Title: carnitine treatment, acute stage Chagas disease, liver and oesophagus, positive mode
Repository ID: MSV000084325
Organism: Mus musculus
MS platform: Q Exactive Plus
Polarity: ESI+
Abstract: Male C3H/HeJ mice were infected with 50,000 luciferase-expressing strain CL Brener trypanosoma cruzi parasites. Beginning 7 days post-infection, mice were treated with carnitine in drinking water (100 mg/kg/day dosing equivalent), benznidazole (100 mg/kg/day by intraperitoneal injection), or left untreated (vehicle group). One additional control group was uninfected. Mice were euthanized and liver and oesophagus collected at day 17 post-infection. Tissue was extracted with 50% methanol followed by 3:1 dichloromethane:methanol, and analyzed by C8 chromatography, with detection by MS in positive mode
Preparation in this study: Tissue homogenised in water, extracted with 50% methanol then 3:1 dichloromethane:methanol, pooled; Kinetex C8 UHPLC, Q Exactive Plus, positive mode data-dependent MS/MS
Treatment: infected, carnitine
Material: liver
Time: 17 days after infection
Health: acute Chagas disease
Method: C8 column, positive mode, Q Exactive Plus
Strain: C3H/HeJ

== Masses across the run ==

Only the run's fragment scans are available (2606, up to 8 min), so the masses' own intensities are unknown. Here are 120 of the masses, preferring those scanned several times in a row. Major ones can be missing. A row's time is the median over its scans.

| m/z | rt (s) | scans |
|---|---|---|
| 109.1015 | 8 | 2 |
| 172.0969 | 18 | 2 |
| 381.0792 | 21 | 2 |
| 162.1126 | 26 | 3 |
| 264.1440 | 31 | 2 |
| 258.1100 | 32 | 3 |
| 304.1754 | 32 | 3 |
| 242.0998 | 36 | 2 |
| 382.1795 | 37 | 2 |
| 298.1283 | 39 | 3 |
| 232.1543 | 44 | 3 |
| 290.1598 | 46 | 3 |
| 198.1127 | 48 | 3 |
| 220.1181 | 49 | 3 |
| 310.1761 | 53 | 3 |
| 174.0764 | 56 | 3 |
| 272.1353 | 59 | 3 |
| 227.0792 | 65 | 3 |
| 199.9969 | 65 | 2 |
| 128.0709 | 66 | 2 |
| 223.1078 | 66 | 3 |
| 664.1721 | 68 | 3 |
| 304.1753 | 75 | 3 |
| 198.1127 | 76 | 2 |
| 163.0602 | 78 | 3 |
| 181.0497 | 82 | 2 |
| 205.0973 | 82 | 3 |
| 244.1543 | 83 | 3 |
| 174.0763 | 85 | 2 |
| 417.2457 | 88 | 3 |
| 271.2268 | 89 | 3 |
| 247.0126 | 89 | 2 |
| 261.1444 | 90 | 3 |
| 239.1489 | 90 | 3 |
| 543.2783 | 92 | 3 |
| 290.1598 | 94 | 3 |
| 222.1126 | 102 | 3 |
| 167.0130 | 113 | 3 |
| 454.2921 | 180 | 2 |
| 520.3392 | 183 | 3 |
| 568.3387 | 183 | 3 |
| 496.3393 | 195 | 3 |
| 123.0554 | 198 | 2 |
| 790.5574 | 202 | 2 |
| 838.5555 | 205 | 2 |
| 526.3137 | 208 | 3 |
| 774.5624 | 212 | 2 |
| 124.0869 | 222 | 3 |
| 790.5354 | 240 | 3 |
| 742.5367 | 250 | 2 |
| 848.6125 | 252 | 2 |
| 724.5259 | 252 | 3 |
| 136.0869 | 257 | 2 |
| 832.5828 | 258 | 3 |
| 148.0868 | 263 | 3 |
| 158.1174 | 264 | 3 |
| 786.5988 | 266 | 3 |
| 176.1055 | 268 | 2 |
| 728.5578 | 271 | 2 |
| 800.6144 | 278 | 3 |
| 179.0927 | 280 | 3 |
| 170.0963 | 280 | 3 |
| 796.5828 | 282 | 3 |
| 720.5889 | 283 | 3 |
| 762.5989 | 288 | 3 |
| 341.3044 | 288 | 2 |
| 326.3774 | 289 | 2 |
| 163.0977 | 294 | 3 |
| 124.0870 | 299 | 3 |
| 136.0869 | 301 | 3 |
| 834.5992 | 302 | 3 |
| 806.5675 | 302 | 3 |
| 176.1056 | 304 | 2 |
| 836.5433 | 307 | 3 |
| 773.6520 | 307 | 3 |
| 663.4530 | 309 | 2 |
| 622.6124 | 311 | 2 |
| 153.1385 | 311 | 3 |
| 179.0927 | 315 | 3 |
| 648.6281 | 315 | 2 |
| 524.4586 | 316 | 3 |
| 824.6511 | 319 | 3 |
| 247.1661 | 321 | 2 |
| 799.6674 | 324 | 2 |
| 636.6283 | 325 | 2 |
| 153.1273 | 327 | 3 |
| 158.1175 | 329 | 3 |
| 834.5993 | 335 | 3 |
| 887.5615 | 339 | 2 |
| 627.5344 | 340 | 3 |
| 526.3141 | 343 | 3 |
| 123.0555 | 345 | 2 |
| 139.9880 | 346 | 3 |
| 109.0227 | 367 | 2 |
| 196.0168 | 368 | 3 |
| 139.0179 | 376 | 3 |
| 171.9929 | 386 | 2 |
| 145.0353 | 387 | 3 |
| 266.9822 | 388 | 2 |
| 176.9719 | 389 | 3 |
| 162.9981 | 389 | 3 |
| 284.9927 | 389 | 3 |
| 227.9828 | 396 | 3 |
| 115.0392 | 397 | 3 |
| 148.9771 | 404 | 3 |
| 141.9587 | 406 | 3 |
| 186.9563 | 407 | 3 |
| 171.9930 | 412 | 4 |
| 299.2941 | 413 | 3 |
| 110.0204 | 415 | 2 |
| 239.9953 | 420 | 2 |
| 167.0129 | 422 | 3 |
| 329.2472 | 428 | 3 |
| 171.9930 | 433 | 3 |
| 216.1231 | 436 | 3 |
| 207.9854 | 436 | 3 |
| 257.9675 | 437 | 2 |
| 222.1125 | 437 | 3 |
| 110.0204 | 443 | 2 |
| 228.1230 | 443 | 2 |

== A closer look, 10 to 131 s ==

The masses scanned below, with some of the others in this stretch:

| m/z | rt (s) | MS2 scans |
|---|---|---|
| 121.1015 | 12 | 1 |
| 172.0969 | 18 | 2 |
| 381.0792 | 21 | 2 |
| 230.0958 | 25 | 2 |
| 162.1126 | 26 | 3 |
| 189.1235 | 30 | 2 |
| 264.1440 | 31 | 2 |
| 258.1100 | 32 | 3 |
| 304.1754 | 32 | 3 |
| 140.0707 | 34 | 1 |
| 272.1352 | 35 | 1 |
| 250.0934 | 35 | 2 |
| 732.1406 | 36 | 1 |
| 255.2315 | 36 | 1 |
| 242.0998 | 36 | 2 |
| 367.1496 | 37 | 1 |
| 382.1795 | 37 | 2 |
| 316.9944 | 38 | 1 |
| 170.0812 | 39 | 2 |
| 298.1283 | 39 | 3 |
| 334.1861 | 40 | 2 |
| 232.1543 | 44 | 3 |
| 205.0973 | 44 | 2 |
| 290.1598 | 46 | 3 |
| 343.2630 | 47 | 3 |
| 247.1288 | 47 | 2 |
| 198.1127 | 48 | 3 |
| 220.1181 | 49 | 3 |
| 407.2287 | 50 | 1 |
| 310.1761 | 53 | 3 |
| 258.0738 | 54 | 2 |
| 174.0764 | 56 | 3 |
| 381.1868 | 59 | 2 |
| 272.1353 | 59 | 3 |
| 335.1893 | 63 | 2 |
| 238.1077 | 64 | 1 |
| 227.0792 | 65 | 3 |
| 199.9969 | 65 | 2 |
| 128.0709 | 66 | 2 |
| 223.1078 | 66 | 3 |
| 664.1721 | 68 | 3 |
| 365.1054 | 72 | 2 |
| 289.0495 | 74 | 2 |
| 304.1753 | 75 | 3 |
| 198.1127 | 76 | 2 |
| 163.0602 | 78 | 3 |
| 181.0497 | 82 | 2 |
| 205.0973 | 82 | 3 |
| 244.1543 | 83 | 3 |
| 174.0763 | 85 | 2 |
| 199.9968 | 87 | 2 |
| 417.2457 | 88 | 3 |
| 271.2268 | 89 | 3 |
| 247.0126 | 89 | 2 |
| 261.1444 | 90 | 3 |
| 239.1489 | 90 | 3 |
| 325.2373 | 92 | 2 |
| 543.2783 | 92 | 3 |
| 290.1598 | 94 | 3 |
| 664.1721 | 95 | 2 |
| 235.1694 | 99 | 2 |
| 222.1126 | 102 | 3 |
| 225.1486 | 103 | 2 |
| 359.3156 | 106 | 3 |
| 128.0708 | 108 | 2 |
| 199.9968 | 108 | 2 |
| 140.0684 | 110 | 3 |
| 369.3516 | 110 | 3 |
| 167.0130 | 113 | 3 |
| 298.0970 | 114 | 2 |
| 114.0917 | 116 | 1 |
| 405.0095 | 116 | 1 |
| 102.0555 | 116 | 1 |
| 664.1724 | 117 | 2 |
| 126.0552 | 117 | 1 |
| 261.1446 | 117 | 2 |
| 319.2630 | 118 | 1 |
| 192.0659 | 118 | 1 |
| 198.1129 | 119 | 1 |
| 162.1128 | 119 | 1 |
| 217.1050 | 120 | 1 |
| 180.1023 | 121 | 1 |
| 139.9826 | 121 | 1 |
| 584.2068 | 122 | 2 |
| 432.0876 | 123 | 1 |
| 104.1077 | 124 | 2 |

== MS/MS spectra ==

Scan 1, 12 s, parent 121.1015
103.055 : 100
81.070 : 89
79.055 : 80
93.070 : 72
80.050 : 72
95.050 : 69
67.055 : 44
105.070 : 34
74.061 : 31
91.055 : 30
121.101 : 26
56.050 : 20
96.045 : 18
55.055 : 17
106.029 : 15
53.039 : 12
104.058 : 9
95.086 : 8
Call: Composition C9H13+; not identified further.
Assigned peaks:
- 53.039 C4H5+ (loss of C5H8)
- 55.055 C4H7+ (loss of C5H6)
- 67.055 C5H7+ (loss of C4H6)
- 79.055 C6H7+ (loss of C3H6)
- 81.070 C6H9+ (loss of C3H4)
- 91.055 C7H7+ (loss of C2H6)
- 93.070 C7H9+ (loss of C2H4)
- 95.086 C7H11+ (loss of C2H2)
- 105.070 C8H9+ (loss of CH4)
- 121.101 C9H13+ precursor

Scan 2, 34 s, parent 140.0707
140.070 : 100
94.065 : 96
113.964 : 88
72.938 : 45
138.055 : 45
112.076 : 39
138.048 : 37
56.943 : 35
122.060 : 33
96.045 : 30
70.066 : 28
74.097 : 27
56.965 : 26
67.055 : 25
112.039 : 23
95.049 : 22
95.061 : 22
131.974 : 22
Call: Tentative composition C7H10NO2+.
Assigned peaks:
- 67.055 C5H7+ (loss of C2H3NO2)
- 70.066 C4H8N+ (loss of C3H2O2)
- 94.065 C6H8N+ (loss of CH2O2)
- 95.049 C6H7O+ (loss of CH3NO)
- 96.045 C5H6NO+ (loss of C2H4O)
- 112.039 C5H6NO2+ (loss of C2H4)
- 112.076 C6H10NO+ (loss of CO)
- 122.060 C7H8NO+ (loss of H2O)
- 140.070 C7H10NO2+ precursor

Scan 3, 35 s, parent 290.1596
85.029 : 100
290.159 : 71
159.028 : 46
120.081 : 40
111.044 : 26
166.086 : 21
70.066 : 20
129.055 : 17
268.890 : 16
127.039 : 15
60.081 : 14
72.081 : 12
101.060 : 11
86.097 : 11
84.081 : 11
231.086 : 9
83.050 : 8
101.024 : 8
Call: A weak lead: CAR 6:1;O2, C13H23NO6, [M+H]+.
Assigned peaks:
- 60.081 C3H10N+
- 70.066 C4H8N+
- 72.081 C4H10N+
- 83.050 C5H7O+
- 84.081 C5H10N+
- 85.029 C4H5O2+
- 86.097 C5H12N+
- 101.024 C4H5O3+ (loss of C9H19NO3)
- 101.060 C5H9O2+ (loss of C8H15NO4)
- 111.044 C6H7O2+ (loss of C7H17NO4)
- 120.081 C8H10N+
- 127.039 C6H7O3+ (loss of C7H17NO3)
- 129.055 C6H9O3+ (loss of C7H15NO3)
- 231.086 C10H15O6+ (loss of C3H9N)
- 290.159 C13H24NO6+ precursor

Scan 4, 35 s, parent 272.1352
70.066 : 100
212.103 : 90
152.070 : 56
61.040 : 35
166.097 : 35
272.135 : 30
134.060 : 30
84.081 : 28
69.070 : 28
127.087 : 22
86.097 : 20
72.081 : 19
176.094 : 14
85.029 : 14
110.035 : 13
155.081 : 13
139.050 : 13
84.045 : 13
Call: Tentative composition C10H18N5O4+. Another ion of the same compound would help confirm this.
Assigned peaks:
- 69.070 C5H9+
- 70.066 C4H8N+
- 72.081 C4H10N+
- 84.045 C4H6NO+ (loss of C6H12N4O3)
- 84.081 C5H10N+ (loss of C5H8N4O4)
- 85.029 C4H5O2+ (loss of C6H13N5O2)
- 86.097 C5H12N+ (loss of C5H6N4O4)
- 110.035 C4H4N3O+ (loss of C6H14N2O3)
- 127.087 C6H11N2O+ (loss of C4H7N3O3)
- 134.060 C8H8NO+ (loss of C2H10N4O3)
- 139.050 C6H7N2O2+ (loss of C4H11N3O2)
- 152.070 C8H10NO2+ (loss of C2H8N4O2)
- 155.081 C7H11N2O2+ (loss of C3H7N3O2)
- 166.097 C8H12N3O+ (loss of C2H6N2O3)
- 212.103 C9H14N3O3+ (loss of CH4N2O)
- 272.135 C10H18N5O4+ precursor

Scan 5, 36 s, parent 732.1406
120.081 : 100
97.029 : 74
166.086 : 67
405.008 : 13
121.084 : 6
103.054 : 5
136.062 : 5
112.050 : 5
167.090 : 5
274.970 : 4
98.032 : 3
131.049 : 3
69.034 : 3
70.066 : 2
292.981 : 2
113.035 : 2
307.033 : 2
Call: Small ions: 120.081 C8H10N+, 103.054 C8H7+, 97.029 C5H5O2+. Commonly read as 120.081 (phenylalanine immonium), though other structures fit. No formula scored well. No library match.

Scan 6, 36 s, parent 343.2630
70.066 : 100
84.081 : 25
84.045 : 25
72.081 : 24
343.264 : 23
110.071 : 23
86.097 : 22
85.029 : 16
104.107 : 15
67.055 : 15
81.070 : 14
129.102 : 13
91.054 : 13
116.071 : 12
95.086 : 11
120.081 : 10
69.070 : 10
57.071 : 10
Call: Small ions: 120.081 C8H10N+, 116.071 C5H10NO2+, 110.071 C5H8N3+, 104.107 C5H14NO+, 95.086 C7H11+, 91.054 C7H7+, 86.097 C5H12N+, 85.029 C4H5O2+, 84.081 C5H10N+, 84.045 C4H6NO+, 81.070 C6H9+, 72.081 C4H10N+, 70.066 C4H8N+, 69.070 C5H9+, 67.055 C5H7+, 57.071 C4H9+. Commonly read as 110.071 (histidine immonium), 104.107 (choline), 86.097 (leucine or isoleucine immonium), though other structures fit. No formula scored well. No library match.

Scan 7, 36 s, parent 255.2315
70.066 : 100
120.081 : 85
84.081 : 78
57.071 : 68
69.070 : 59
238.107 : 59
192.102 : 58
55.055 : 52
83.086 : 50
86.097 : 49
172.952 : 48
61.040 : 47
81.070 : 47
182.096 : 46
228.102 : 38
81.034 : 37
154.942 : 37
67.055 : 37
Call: Small ions: 83.086 C6H11+, 81.070 C6H9+, 69.070 C5H9+, 67.055 C5H7+, 57.071 C4H9+, 55.055 C4H7+. No formula scored well. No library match.

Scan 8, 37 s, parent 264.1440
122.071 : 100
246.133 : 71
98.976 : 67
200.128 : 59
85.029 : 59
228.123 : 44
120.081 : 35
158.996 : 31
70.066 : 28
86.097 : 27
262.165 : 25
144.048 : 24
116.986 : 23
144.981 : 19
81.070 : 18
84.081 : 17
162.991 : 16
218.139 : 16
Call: Tentative composition C11H22NO6+.
Assigned peaks:
- 70.066 C4H8N+ (loss of C7H14O6)
- 81.070 C6H9+ (loss of C5H13NO6)
- 84.081 C5H10N+ (loss of C6H12O6)
- 85.029 C4H5O2+ (loss of C7H17NO4)
- 86.097 C5H12N+ (loss of C6H10O6)
- 120.081 C8H10N+
- 200.128 C10H18NO3+ (loss of CH2O2 + H2O)
- 218.139 C10H20NO4+ (loss of CH2O2)
- 228.123 C11H18NO4+ (loss of 2 H2O)
- 246.133 C11H20NO5+ (loss of H2O)

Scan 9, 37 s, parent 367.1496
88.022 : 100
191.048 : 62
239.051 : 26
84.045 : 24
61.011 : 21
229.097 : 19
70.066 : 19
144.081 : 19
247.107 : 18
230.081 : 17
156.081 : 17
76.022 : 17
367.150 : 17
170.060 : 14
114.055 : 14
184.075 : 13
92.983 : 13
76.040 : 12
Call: Tentative composition C17H23N2O7+. A better scan would help confirm this.

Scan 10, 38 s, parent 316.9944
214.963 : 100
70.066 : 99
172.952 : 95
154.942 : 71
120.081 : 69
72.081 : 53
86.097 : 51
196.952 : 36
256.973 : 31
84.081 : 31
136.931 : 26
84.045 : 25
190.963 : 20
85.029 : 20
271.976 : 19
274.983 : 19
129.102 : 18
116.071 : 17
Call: Tentative composition C8H11Cl2N2O7+.
Assigned peaks:
- 70.066 C4H8N+
- 72.081 C4H10N+
- 84.045 C4H6NO+
- 84.081 C5H10N+
- 85.029 C4H5O2+
- 116.071 C5H10NO2+
- 154.942 C2HCl2N2O2+ (loss of C6H10O5)
- 172.952 C2H3Cl2N2O3+ (loss of C6H8O4)
- 190.963 C2H5Cl2N2O4+ (loss of C6H6O3)
- 196.952 C4H3Cl2N2O3+ (loss of C4H8O4)
- 214.963 C4H5Cl2N2O4+ (loss of C4H6O3)
- 256.973 C6H7Cl2N2O5+ (loss of C2H4O2)
- 274.983 C6H9Cl2N2O6+ (loss of C2H2O)

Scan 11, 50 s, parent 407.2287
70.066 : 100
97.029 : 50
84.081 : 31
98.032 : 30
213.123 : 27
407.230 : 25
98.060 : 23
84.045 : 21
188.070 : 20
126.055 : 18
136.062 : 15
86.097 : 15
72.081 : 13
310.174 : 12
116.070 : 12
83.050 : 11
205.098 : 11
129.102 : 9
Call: Small ions: 116.070 C5H10NO2+, 98.060 C5H8NO+, 97.029 C5H5O2+, 86.097 C5H12N+, 84.081 C5H10N+, 84.045 C4H6NO+, 83.050 C5H7O+, 72.081 C4H10N+, 70.066 C4H8N+. Commonly read as 86.097 (leucine or isoleucine immonium), 84.081 (lysine or pipecolate immonium), 84.045 (glutamate or glutamine fragment), though other structures fit. Ranked ion formulas (unconfirmed): C20H31N4O5+ 0.10. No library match.

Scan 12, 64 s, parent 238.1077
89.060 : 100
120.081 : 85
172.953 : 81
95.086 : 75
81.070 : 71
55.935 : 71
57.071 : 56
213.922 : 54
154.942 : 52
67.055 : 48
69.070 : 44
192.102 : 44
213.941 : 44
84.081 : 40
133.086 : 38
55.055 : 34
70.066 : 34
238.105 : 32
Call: Tentative composition C12H16NO4+.
Assigned peaks:
- 55.055 C4H7+ (loss of C8H9NO4)
- 57.071 C4H9+ (loss of C8H7NO4)
- 67.055 C5H7+ (loss of C7H9NO4)
- 69.070 C5H9+ (loss of C7H7NO4)
- 81.070 C6H9+ (loss of C6H7NO4)
- 89.060 C4H9O2+ (loss of C8H7NO2)
- 95.086 C7H11+ (loss of C5H5NO4)
- 133.086 C6H13O3+ (loss of C6H3NO)
- 192.102 C11H14NO2+ (loss of CH2O2)

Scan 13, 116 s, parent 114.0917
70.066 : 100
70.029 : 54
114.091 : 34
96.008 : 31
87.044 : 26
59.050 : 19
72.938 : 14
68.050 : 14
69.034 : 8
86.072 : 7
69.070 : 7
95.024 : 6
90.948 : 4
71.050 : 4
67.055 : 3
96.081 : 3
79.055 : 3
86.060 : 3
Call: Likely formula C6H11NO ([M+H]+, ion C6H12NO+).
Assigned peaks:
- 59.050 C3H7O+ (loss of C3H5N)
- 68.050 C4H6N+ (loss of C2H6O)
- 69.034 C4H5O+ (loss of C2H7N)
- 69.070 C5H9+ (loss of CH3NO)
- 70.029 C3H4NO+ (loss of C3H8)
- 70.066 C4H8N+ (loss of C2H4O)
- 114.091 C6H12NO+ precursor

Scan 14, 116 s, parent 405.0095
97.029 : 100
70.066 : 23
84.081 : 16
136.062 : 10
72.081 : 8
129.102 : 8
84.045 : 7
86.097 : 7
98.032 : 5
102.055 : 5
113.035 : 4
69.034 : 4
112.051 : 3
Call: Likely Uridine 5'-diphosphate, O=c1ccn(C2OC(COP(=O)(O)OP(=O)(O)O)C(O)C2O)c(=O)[nH]1 (C9H14N2O12P2, [M+H]+). Likely class: Pyrimidine nucleotides.
Possible structures for C9H14N2O12P2 [M+H]+ (probability):
- Uridine 5'-diphosphate, O=c1ccn(C2OC(COP(=O)(O)OP(=O)(O)O)C(O)C2O)c(=O)[nH]1 (0.74)
- not listed (0.26)
Assigned peaks:
- 69.034 C4H5O+
- 70.066 C4H8N+
- 72.081 C4H10N+
- 84.045 C4H6NO+
- 84.081 C5H10N+
- 86.097 C5H12N+
- 97.029 C5H5O2+
- 102.055 C4H8NO2+
- 113.035 C4H5N2O2+
- 129.102 C6H13N2O+
- 136.062 C4H10NO4+

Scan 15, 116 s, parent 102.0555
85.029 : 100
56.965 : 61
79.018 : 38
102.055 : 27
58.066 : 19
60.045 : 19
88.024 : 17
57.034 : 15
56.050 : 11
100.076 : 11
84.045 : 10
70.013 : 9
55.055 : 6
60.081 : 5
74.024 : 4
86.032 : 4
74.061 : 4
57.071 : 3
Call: Tentative composition C4H8NO2+.
Assigned peaks:
- 56.050 C3H6N+ (loss of CH2O2)
- 57.034 C3H5O+ (loss of CH3NO)
- 58.066 C3H8N+ (loss of CO2)
- 60.045 C2H6NO+ (loss of C2H2O)
- 74.024 C2H4NO2+ (loss of C2H4)
- 74.061 C3H8NO+ (loss of CO)
- 84.045 C4H6NO+ (loss of H2O)
- 85.029 C4H5O2+ (loss of NH3)
- 102.055 C4H8NO2+ precursor

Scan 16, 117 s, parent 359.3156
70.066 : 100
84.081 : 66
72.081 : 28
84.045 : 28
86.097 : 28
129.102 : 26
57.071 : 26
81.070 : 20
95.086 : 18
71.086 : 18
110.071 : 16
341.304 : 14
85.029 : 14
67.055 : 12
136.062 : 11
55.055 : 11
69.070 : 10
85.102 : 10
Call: Small ions: 110.071 C5H8N3+, 95.086 C7H11+, 86.097 C5H12N+, 85.102 C6H13+, 85.029 C4H5O2+, 84.081 C5H10N+, 84.045 C4H6NO+, 81.070 C6H9+, 72.081 C4H10N+, 71.086 C5H11+, 70.066 C4H8N+, 69.070 C5H9+, 67.055 C5H7+, 57.071 C4H9+, 55.055 C4H7+. Commonly read as 110.071 (histidine immonium), 86.097 (leucine or isoleucine immonium), 84.081 (lysine or pipecolate immonium), though other structures fit. No formula scored well. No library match.

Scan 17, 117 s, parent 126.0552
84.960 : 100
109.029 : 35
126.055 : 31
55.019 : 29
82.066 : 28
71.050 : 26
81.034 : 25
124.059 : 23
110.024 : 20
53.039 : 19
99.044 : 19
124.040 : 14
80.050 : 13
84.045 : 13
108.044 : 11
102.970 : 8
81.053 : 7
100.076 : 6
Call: Tentative composition C6H8NO2+.
Assigned peaks:
- 53.039 C4H5+ (loss of C2H3NO2)
- 55.019 C3H3O+ (loss of C3H5NO)
- 71.050 C4H7O+ (loss of C2HNO)
- 80.050 C5H6N+ (loss of CH2O2)
- 81.034 C5H5O+ (loss of CH3NO)
- 82.066 C5H8N+ (loss of CO2)
- 84.045 C4H6NO+ (loss of C2H2O)
- 99.044 C5H7O2+ (loss of HCN)
- 108.044 C6H6NO+ (loss of H2O)
- 109.029 C6H5O2+ (loss of NH3)
- 110.024 C5H4NO2+ (loss of CH4)
- 126.055 C6H8NO2+ precursor

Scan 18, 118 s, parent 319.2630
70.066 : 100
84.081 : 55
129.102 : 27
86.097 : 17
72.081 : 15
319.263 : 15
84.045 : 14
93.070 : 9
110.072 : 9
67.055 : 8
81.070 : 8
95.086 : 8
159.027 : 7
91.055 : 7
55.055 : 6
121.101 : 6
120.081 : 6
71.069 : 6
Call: Small ions: 121.101 C9H13+, 95.086 C7H11+, 93.070 C7H9+, 91.055 C7H7+, 86.097 C5H12N+, 84.081 C5H10N+, 84.045 C4H6NO+, 81.070 C6H9+, 72.081 C4H10N+, 70.066 C4H8N+, 67.055 C5H7+, 55.055 C4H7+. Commonly read as 86.097 (leucine or isoleucine immonium), 84.081 (lysine or pipecolate immonium), 70.066 (proline immonium), though other structures fit. No formula scored well. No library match.

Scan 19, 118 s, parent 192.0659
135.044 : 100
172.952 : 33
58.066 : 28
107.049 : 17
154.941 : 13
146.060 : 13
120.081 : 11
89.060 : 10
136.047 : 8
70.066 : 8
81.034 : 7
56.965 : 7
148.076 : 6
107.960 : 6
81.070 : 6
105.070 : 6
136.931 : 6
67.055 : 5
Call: Likely formula C10H9NO3 ([M+H]+, ion C10H10NO3+). A better scan would help confirm this.
Possible structures for C10H9NO3 [M+H]+ (probability):
- 5-hydroxyindole-3-acetic acid, O=C(O)Cc1c[nH]c2ccc(O)cc12 (0.42)
- not listed (0.58)
Assigned peaks:
- 67.055 C5H7+ (loss of C5H3NO3)
- 81.034 C5H5O+ (loss of C5H5NO2)
- 105.070 C8H9+ (loss of C2HNO3)
- 107.049 C7H7O+ (loss of C3H3NO2)
- 120.081 C8H10N+ (loss of C2O3)
- 135.044 C8H7O2+ (loss of C2H3NO)
- 146.060 C9H8NO+ (loss of CH2O2)
- 148.076 C9H10NO+ (loss of CO2)

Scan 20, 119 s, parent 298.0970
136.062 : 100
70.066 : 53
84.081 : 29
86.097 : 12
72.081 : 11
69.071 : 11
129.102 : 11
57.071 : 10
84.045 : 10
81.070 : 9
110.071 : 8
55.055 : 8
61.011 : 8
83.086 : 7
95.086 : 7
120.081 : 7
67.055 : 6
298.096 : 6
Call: Likely 5'-methylthioadenosine, CSCC1OC(n2cnc3c(N)ncnc32)C(O)C1O (C11H15N5O3S, [M+H]+). Likely class: 5'-deoxyribonucleosides.
Possible structures for C11H15N5O3S [M+H]+ (probability):
- 5'-methylthioadenosine, CSCC1OC(n2cnc3c(N)ncnc32)C(O)C1O (0.80)
- not listed (0.20)
Assigned peaks:
- 55.055 C4H7+
- 57.071 C4H9+
- 61.011 C2H5S+
- 67.055 C5H7+
- 69.071 C5H9+
- 70.066 C4H8N+
- 72.081 C4H10N+
- 81.070 C6H9+
- 83.086 C6H11+
- 84.045 C4H6NO+
- 84.081 C5H10N+
- 86.097 C5H12N+
- 95.086 C7H11+
- 110.071 C5H8N3+ (loss of C6H8N2O3S)
- 120.081 C8H10N+ (loss of C3H6N4O3S)
- 129.102 C6H13N2O+ (loss of C5H3N3O2S)
- 136.062 C5H6N5+ protonated adenine
- 298.096 C11H16N5O3S+ precursor

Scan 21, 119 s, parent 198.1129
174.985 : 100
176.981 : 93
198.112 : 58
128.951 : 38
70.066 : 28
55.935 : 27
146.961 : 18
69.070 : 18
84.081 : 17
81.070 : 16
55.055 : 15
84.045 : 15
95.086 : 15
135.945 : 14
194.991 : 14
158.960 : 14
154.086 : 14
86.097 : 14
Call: Composition C10H16NO3+; not identified further. Much of the strong signal is not assigned to this ion.

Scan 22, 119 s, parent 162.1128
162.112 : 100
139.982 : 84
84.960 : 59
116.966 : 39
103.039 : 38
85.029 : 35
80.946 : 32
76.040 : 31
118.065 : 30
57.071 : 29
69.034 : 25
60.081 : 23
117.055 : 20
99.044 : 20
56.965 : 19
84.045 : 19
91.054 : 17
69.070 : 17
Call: Tentative composition C7H16NO3+. A better scan would help confirm this.
Assigned peaks:
- 57.071 C4H9+ (loss of C3H7NO3)
- 60.081 C3H10N+ (loss of C4H6O3)
- 69.034 C4H5O+
- 69.070 C5H9+ (loss of C2H7NO3)
- 76.040 C2H6NO2+ (loss of C5H10O)
- 84.045 C4H6NO+
- 85.029 C4H5O2+
- 91.054 C7H7+
- 99.044 C5H7O2+
- 103.039 C4H7O3+ (loss of C3H9N)
- 117.055 C5H9O3+ (loss of C2H7N)
- 162.112 C7H16NO3+ precursor

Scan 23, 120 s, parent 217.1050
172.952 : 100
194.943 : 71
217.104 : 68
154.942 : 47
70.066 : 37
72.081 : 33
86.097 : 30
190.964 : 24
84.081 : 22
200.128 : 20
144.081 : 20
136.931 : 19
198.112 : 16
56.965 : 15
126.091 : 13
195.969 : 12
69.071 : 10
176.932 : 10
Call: Likely inorganic or metal-containing ion. A better scan would help confirm this.

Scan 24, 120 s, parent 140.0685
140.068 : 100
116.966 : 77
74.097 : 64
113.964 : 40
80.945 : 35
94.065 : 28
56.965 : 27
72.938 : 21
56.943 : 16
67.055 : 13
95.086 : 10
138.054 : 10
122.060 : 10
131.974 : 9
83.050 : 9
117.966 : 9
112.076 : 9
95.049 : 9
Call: Likely inorganic or metal-containing ion.

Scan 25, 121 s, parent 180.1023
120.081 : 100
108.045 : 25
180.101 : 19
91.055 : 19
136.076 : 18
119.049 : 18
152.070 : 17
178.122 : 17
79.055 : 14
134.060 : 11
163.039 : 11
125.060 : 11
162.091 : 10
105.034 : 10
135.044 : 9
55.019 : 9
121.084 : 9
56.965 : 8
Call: Likely formula C10H13NO2 ([M+H]+, ion C10H14NO2+).
Possible structures for C10H13NO2 [M+H]+ (probability):
- Methyl l-phenylalaninate, COC(=O)C(N)Cc1ccccc1 (0.12)
- not listed (0.88)
Assigned peaks:
- 55.019 C3H3O+ (loss of C7H11NO)
- 79.055 C6H7+ (loss of C4H7NO2)
- 91.055 C7H7+ (loss of C3H7NO2)
- 105.034 C7H5O+ (loss of C3H9NO)
- 108.045 C6H6NO+ (loss of C4H8O)
- 119.049 C8H7O+ (loss of C2H7NO)
- 120.081 C8H10N+ (loss of C2H4O2)
- 125.060 C7H9O2+ (loss of C3H5N)
- 134.060 C8H8NO+ (loss of C2H6O)
- 135.044 C8H7O2+ (loss of C2H7N)
- 136.076 C8H10NO+ (loss of C2H4O)
- 152.070 C8H10NO2+ (loss of C2H4)
- 162.091 C10H12NO+ (loss of H2O)
- 180.101 C10H14NO2+ precursor

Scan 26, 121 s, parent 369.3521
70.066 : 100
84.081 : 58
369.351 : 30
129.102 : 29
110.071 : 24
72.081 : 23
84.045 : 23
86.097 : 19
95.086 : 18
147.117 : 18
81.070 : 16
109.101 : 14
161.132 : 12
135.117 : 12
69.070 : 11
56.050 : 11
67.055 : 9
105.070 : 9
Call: Small ions: 161.132 C12H17+, 147.117 C11H15+, 135.117 C10H15+, 110.071 C5H8N3+, 109.101 C8H13+, 105.070 C8H9+, 95.086 C7H11+, 86.097 C5H12N+, 84.081 C5H10N+, 84.045 C4H6NO+, 81.070 C6H9+, 72.081 C4H10N+, 70.066 C4H8N+, 69.070 C5H9+, 67.055 C5H7+, 56.050 C3H6N+. Commonly read as 110.071 (histidine immonium), 86.097 (leucine or isoleucine immonium), 84.081 (lysine or pipecolate immonium), though other structures fit. No formula scored well. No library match.

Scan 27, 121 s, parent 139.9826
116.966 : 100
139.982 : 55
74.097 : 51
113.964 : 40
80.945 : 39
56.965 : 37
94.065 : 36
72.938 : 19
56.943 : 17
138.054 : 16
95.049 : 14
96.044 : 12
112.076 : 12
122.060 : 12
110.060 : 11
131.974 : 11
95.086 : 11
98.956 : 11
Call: Likely inorganic or metal-containing ion.

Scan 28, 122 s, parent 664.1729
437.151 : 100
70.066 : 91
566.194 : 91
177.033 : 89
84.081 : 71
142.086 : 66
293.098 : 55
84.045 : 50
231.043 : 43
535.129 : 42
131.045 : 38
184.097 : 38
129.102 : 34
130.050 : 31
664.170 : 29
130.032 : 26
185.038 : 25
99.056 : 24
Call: Small ions: 130.050 C5H8NO3+, 99.056 C4H7N2O+, 84.081 C5H10N+, 84.045 C4H6NO+, 70.066 C4H8N+. Commonly read as 84.081 (lysine or pipecolate immonium), 84.045 (glutamate or glutamine fragment), 70.066 (proline immonium), though other structures fit. No formula scored well. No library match.

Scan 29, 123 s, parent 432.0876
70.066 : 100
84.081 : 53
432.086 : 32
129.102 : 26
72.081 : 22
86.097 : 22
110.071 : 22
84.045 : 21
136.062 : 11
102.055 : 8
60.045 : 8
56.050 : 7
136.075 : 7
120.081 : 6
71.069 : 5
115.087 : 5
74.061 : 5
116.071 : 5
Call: Small ions: 120.081 C8H10N+, 116.071 C5H10NO2+, 115.087 C5H11N2O+, 110.071 C5H8N3+, 102.055 C4H8NO2+, 86.097 C5H12N+, 84.081 C5H10N+, 84.045 C4H6NO+, 74.061 C3H8NO+, 72.081 C4H10N+, 70.066 C4H8N+, 60.045 C2H6NO+, 56.050 C3H6N+. Commonly read as 110.071 (histidine immonium), 86.097 (leucine or isoleucine immonium), 84.081 (lysine or pipecolate immonium), though other structures fit. Ranked ion formulas (unconfirmed): C15H18N3O12+ 0.41. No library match.

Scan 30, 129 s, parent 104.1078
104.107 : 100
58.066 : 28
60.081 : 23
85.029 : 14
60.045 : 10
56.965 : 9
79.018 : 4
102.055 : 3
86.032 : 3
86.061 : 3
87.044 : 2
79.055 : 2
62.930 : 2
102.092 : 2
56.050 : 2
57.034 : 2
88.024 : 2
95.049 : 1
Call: Neutral losses: C2H6O to 58.066. Small ions: 102.092 C5H12NO+, 60.081 C3H10N+, 60.045 C2H6NO+, 58.066 C3H8N+. No formula scored well. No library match.

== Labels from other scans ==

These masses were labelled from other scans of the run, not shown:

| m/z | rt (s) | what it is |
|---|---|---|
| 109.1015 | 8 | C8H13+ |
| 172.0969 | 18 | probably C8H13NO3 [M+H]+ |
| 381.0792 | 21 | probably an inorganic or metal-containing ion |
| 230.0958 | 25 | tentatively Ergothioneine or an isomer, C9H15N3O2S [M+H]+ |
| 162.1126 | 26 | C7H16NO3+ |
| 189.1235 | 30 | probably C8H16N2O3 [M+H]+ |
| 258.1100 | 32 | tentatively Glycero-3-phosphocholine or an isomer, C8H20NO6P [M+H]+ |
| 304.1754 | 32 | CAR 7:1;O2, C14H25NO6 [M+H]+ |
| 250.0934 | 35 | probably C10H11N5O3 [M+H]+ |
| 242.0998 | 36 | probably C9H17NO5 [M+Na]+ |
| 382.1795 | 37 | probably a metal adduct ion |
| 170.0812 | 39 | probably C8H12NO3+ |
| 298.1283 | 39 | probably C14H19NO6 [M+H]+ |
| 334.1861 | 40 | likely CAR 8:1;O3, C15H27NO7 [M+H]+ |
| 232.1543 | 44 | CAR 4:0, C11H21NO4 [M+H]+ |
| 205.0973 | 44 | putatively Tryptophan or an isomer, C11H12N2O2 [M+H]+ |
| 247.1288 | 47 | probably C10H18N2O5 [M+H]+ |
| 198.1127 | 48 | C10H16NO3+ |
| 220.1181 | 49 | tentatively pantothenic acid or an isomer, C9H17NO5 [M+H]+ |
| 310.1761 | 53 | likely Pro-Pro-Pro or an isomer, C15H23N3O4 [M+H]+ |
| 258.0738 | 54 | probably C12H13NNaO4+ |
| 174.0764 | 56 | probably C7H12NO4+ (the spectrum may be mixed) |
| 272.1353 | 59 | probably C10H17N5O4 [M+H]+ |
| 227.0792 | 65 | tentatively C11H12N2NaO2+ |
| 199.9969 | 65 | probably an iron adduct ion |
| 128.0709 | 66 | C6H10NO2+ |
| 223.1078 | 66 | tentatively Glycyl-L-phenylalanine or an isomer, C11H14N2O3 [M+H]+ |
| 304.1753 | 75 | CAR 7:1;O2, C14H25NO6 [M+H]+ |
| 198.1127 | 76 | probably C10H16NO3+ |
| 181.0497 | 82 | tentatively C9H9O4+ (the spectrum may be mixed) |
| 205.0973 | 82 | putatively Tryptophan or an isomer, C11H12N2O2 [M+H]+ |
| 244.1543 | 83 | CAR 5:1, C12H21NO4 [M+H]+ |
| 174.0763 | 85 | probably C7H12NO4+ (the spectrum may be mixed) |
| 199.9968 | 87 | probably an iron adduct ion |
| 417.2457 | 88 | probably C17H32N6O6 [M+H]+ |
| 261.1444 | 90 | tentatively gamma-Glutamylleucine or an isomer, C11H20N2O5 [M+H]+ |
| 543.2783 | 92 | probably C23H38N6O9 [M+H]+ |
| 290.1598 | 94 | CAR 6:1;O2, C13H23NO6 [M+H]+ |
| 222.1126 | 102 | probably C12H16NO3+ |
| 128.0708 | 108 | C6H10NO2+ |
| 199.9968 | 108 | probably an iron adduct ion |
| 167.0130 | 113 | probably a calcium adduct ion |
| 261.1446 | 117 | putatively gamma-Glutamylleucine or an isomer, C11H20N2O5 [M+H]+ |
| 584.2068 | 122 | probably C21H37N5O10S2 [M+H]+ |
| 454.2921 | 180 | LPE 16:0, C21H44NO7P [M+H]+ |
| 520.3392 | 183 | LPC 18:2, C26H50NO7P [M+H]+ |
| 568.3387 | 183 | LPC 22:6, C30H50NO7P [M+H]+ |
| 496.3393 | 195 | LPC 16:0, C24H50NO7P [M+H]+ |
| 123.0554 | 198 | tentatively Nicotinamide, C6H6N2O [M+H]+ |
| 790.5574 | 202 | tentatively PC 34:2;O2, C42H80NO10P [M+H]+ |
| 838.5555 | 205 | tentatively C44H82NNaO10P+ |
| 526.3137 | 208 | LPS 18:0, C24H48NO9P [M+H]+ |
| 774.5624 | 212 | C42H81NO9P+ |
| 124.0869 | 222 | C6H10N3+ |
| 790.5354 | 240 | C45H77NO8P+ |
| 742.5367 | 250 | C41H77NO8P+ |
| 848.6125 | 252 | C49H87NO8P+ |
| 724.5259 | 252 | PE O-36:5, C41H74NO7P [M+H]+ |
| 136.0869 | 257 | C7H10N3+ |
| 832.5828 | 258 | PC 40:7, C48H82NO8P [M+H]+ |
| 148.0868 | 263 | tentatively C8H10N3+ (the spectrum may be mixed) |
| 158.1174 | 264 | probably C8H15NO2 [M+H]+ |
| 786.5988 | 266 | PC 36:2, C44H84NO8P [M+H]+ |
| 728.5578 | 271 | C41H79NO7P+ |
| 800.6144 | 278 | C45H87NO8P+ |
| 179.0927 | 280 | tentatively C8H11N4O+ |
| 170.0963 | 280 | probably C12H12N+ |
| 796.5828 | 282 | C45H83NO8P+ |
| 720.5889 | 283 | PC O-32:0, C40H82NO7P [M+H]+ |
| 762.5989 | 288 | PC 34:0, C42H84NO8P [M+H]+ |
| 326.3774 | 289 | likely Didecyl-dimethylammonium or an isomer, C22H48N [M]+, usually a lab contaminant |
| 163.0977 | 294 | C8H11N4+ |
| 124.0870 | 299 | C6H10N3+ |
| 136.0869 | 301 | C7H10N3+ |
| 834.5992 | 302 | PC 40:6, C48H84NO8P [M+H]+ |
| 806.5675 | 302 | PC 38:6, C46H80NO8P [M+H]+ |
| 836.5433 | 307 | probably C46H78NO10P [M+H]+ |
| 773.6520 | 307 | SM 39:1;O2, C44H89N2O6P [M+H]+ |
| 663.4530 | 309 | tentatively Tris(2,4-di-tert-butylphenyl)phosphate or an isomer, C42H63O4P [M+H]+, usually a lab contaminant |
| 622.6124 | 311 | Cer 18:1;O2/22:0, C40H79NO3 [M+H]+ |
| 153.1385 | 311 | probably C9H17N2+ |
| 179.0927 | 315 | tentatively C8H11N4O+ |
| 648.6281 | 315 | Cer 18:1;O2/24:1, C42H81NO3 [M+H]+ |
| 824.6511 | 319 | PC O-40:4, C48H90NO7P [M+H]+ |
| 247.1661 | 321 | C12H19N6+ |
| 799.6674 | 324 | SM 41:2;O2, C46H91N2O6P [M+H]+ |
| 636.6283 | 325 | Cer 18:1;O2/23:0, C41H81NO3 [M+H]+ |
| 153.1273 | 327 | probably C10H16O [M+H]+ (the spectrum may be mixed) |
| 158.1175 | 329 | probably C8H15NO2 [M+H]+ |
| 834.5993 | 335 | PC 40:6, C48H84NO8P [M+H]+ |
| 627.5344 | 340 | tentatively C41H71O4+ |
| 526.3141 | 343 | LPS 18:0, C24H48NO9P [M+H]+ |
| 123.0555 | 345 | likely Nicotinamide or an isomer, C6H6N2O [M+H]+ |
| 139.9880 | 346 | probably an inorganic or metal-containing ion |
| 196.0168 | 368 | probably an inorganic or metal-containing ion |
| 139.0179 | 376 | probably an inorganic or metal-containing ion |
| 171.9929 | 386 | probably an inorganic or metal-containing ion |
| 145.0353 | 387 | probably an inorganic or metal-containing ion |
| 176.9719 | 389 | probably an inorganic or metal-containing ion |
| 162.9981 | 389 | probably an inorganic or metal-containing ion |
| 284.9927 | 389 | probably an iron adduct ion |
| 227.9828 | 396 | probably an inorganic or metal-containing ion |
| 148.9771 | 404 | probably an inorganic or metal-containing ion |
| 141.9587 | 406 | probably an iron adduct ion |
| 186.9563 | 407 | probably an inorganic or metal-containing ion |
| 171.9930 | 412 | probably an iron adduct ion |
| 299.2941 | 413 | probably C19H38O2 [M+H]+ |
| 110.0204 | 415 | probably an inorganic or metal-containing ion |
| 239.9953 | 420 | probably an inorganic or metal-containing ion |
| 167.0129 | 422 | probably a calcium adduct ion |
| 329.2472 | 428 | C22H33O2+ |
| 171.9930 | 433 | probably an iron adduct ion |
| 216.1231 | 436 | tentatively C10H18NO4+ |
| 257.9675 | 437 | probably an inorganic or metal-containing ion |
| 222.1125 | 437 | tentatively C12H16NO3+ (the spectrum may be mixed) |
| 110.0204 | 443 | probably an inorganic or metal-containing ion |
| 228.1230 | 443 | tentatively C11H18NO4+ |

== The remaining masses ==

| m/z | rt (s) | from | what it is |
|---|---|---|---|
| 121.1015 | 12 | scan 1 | C9H13+ |
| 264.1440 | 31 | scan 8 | tentatively C11H22NO6+ |
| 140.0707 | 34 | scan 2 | tentatively C7H10NO2+ |
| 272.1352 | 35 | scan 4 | tentatively C10H18N5O4+ |
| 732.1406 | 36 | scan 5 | unassigned |
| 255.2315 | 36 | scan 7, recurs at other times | unassigned (perhaps background, or a peak's tail) |
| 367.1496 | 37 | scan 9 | tentatively C17H23N2O7+ |
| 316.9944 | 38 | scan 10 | tentatively C8H11Cl2N2O7+ |
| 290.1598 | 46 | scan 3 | tentatively CAR 6:1;O2, C13H23NO6 [M+H]+ |
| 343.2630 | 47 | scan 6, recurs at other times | unassigned (perhaps background, or a peak's tail) |
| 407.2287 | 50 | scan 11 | unassigned |
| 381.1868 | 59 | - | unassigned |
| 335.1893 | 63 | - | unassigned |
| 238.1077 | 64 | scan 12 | tentatively C12H16NO4+ |
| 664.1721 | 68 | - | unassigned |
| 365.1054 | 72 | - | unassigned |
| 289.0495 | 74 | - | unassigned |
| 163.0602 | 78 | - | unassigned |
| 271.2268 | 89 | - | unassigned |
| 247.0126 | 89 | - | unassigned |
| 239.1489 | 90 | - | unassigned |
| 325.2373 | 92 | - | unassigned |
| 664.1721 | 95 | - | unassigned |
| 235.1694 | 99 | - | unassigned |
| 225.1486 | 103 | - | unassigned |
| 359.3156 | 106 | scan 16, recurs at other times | unassigned (perhaps background, or a peak's tail) |
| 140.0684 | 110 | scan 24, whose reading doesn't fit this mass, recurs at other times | unassigned (perhaps background, or a peak's tail) |
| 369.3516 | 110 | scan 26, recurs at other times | unassigned (perhaps background, or a peak's tail) |
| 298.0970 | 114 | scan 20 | likely 5'-methylthioadenosine, C11H15N5O3S [M+H]+ |
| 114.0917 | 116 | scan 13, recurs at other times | probably C6H11NO [M+H]+ (perhaps background, or a peak's tail) |
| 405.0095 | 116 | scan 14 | likely Uridine 5'-diphosphate, C9H14N2O12P2 [M+H]+ |
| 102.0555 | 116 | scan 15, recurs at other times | tentatively C4H8NO2+ (perhaps background, or a peak's tail) |
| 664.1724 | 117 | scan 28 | unassigned |
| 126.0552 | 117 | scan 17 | tentatively C6H8NO2+ |
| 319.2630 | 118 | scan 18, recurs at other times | unassigned (perhaps background, or a peak's tail) |
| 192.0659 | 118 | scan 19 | probably C10H9NO3 [M+H]+ |
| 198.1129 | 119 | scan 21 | probably C10H16NO3+ (the spectrum may be mixed) |
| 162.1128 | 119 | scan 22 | tentatively C7H16NO3+ |
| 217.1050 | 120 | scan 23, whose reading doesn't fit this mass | unassigned |
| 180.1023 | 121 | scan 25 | probably C10H13NO2 [M+H]+ |
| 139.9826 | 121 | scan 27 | probably an inorganic or metal-containing ion |
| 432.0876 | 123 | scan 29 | unassigned |
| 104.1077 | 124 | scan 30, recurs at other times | unassigned (perhaps background, or a peak's tail) |
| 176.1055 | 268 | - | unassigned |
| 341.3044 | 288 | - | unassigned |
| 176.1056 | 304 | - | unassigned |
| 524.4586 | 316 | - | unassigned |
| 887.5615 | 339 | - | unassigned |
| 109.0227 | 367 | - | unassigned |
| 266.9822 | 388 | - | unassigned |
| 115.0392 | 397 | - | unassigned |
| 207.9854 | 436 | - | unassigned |